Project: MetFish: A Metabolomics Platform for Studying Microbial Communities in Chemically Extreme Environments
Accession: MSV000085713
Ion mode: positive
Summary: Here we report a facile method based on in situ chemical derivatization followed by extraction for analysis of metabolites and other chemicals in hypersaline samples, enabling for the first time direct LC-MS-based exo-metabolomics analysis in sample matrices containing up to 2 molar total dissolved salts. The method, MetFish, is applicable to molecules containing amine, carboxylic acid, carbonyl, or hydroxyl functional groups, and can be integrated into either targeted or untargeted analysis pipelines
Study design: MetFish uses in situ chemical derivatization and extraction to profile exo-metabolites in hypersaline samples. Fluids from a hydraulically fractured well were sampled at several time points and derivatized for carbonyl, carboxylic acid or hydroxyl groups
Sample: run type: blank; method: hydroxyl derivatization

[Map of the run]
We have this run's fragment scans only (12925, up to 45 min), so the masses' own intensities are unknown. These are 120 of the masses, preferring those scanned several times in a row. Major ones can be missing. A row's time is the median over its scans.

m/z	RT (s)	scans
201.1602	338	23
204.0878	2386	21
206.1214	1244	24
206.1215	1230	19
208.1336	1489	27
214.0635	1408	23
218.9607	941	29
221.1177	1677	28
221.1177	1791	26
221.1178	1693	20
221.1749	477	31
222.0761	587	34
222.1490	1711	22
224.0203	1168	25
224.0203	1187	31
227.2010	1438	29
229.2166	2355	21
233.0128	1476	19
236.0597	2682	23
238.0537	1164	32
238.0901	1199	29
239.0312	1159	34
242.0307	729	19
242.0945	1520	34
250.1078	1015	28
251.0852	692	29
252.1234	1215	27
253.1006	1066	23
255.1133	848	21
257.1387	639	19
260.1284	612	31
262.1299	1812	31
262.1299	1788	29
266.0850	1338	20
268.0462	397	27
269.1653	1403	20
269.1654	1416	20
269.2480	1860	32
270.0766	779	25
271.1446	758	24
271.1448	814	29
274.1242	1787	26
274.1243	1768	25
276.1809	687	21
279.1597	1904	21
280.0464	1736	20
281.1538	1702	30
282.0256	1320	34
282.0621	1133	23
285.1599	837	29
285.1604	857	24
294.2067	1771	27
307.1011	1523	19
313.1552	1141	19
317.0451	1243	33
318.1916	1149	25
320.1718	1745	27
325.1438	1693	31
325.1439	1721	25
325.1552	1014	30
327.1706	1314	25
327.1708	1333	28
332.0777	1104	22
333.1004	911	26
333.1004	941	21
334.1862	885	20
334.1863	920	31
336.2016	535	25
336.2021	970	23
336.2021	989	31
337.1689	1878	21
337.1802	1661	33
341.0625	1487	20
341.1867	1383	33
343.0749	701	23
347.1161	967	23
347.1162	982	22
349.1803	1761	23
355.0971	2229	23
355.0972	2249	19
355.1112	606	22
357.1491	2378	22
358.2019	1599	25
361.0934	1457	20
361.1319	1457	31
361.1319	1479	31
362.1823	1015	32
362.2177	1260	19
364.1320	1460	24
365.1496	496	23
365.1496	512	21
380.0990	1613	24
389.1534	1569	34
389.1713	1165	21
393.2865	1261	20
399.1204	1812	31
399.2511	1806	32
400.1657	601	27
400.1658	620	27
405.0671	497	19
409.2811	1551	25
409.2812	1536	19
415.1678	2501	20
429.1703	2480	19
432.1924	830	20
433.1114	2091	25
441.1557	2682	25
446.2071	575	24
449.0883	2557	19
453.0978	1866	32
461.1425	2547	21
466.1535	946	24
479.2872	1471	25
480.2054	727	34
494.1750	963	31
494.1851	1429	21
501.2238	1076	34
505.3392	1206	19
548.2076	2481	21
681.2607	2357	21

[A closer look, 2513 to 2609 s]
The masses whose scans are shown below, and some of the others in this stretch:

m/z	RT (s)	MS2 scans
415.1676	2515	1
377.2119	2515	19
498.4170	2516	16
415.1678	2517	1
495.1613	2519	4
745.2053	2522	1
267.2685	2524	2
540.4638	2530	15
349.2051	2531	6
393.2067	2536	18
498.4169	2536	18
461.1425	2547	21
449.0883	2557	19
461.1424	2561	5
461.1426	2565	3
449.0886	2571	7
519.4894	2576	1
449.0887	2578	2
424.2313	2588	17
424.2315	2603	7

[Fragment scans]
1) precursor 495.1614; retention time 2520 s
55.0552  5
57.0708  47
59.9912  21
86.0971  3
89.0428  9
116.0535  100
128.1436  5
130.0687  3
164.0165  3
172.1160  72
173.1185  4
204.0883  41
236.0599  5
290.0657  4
By mass alone: 57.0708 C4H9+, 55.0552 C4H7+.

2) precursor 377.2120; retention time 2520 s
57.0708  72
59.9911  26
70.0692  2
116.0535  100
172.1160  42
Best ion formula, uncertain: C18H37N2S3+.
Peak formulas, by exact mass:
172.1160: C9H18NS+
116.0535: C5H10NS+
59.9911: CH2NS+
57.0708: C4H9+

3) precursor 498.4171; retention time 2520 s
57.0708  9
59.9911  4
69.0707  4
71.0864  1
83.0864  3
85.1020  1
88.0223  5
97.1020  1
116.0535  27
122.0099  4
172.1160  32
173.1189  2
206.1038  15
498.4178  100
By mass alone: 83.0864 C6H11+, 69.0707 C5H9+, 57.0708 C4H9+.

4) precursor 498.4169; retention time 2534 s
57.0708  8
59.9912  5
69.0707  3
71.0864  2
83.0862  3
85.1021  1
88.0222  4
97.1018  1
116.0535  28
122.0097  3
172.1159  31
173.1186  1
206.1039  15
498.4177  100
By mass alone: 83.0862 C6H11+, 71.0864 C5H11+, 69.0707 C5H9+, 57.0708 C4H9+. Tentative formulas, best first: C30H60NS2+ 0.40.

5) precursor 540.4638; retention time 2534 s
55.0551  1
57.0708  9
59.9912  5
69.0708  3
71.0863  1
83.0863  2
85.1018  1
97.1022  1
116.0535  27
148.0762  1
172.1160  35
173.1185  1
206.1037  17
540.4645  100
By mass alone: 83.0863 C6H11+, 69.0708 C5H9+, 57.0708 C4H9+.

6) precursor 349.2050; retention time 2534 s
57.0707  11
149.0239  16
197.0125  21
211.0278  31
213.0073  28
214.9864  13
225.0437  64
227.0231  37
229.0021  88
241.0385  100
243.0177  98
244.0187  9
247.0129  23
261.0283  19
By mass alone: 57.0707 C4H9+.

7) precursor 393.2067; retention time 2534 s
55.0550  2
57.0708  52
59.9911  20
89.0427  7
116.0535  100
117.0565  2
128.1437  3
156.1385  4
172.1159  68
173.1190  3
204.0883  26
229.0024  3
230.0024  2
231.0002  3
Ion C18H37N2OS3+, likely [M+H]+ of C18H36N2OS3; structure open.
Peak formulas, by exact mass:
204.0883: C9H18NS2+ loss of C9H19NOS
172.1159: C9H18NS+
116.0535: C5H10NS+
89.0427: C4H9S+
59.9911: CH2NS+
57.0708: C4H9+
Chance of each structure for C18H36N2OS3 [M+H]+:
CCCCN(CCCC)C(=O)SSC(=S)N(CCCC)CCCC (in silico) 0.16
CCCCN(CCCC)C(=S)S(=O)C(=S)N(CCCC)CCCC (in silico) 0.03
none of these 0.81

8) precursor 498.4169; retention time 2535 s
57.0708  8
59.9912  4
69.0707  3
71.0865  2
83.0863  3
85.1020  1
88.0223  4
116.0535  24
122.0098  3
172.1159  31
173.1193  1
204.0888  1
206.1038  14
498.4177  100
By mass alone: 83.0863 C6H11+, 69.0707 C5H9+, 57.0708 C4H9+. Tentative formulas, best first: C30H60NS2+ 0.35.

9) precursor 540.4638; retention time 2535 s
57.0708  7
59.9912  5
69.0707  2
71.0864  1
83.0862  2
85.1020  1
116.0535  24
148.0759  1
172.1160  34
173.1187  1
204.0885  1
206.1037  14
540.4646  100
By mass alone: 83.0862 C6H11+, 69.0707 C5H9+, 57.0708 C4H9+.

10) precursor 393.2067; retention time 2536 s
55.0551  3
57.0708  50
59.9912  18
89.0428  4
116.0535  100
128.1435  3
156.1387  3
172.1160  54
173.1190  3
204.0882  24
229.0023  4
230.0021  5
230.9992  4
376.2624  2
Ion C18H37N2OS3+, likely [M+H]+ of C18H36N2OS3; structure open.
Peak formulas, by exact mass:
204.0882: C9H18NS2+ loss of C9H19NOS
172.1160: C9H18NS+
116.0535: C5H10NS+
89.0428: C4H9S+
59.9912: CH2NS+
57.0708: C4H9+
Chance of each structure for C18H36N2OS3 [M+H]+:
CCCCN(CCCC)C(=O)SSC(=S)N(CCCC)CCCC (in silico) 0.16
CCCCN(CCCC)C(=S)S(=O)C(=S)N(CCCC)CCCC (in silico) 0.03
none of these 0.81

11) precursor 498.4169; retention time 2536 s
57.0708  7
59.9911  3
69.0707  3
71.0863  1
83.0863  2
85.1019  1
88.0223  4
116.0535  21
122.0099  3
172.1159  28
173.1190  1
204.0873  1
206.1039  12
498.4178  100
By mass alone: 83.0863 C6H11+, 69.0707 C5H9+, 57.0708 C4H9+. Tentative formulas, best first: C30H60NS2+ 0.40.

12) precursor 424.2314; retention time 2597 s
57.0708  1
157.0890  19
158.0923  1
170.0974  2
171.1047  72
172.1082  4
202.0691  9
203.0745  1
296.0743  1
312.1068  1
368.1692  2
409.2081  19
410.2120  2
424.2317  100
Ion C26H34NO2S+, likely [M+H]+ of C26H33NO2S; structure open.
Peak formulas, by exact mass:
424.2317: C26H34NO2S+ precursor
409.2081: C25H31NO2S+•
202.0691: C12H12NS+
171.1047: C12H13N+•
157.0890: C11H11N+•

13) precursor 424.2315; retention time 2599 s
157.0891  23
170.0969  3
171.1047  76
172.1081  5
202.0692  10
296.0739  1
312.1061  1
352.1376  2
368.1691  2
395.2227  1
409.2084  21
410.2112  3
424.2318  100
Ion C26H34NO2S+, likely [M+H]+ of C26H33NO2S; structure open.
Peak formulas, by exact mass:
424.2318: C26H34NO2S+ precursor
409.2084: C25H31NO2S+•
202.0692: C12H12NS+
171.1047: C12H13N+•
157.0891: C11H11N+•

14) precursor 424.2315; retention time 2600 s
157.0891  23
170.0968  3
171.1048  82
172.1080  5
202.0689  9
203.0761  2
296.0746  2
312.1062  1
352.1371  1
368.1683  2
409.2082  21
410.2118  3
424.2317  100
Ion C26H34NO2S+, likely [M+H]+ of C26H33NO2S; structure open. Class: Naphthalenes.
Peak formulas, by exact mass:
424.2317: C26H34NO2S+ precursor
409.2082: C25H31NO2S+•
202.0689: C12H12NS+
171.1048: C12H13N+•
170.0968: C12H12N+
157.0891: C11H11N+•

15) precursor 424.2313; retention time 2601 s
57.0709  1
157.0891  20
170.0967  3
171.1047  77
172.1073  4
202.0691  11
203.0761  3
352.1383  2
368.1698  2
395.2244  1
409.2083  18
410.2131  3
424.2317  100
Ion C26H34NO2S+, likely [M+H]+ of C26H33NO2S; structure open. Class: Naphthalenes.
Peak formulas, by exact mass:
424.2317: C26H34NO2S+ precursor
409.2083: C25H31NO2S+•
202.0691: C12H12NS+
171.1047: C12H13N+•
170.0967: C12H12N+
157.0891: C11H11N+•

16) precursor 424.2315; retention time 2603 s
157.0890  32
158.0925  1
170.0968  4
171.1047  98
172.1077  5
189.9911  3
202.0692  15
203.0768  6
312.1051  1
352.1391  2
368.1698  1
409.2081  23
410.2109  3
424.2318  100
Ion C26H34NO2S+, likely [M+H]+ of C26H33NO2S; structure open.
Peak formulas, by exact mass:
424.2318: C26H34NO2S+ precursor
409.2081: C25H31NO2S+•
202.0692: C12H12NS+
171.1047: C12H13N+•
157.0890: C11H11N+•

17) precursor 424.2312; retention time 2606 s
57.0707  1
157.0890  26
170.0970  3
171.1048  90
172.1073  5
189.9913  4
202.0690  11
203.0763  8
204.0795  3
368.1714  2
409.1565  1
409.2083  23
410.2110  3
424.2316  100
Ion C26H34NO2S+, likely [M+H]+ of C26H33NO2S; structure open. Class: Naphthalenes.
Peak formulas, by exact mass:
424.2316: C26H34NO2S+ precursor
409.2083: C25H31NO2S+•
202.0690: C12H12NS+
171.1048: C12H13N+•
157.0890: C11H11N+•

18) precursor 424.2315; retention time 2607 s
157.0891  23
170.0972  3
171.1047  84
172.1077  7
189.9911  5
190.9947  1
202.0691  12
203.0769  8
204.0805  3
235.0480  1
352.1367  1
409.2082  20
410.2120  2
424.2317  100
Ion C26H34NO2S+, likely [M+H]+ of C26H33NO2S; structure open.
Peak formulas, by exact mass:
424.2317: C26H34NO2S+ precursor
409.2082: C25H31NO2S+•
202.0691: C12H12NS+
171.1047: C12H13N+•
157.0891: C11H11N+•

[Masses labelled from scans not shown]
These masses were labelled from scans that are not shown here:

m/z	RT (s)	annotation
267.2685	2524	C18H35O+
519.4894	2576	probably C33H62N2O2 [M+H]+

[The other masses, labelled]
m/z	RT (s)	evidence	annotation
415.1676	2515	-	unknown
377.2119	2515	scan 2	tentatively C18H37N2S3+
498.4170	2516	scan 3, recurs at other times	unknown (perhaps background, or a peak's tail)
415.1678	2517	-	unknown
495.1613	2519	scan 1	unknown
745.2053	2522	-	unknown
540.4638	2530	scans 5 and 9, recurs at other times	unknown (perhaps background, or a peak's tail)
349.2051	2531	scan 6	unknown
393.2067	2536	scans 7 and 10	probably C18H36N2OS3 [M+H]+
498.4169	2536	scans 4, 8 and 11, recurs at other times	unknown (perhaps background, or a peak's tail)
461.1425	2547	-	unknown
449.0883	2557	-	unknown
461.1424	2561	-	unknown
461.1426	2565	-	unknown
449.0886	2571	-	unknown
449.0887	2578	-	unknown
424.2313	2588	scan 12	probably C26H33NO2S [M+H]+
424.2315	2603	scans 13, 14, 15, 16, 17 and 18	probably C26H33NO2S [M+H]+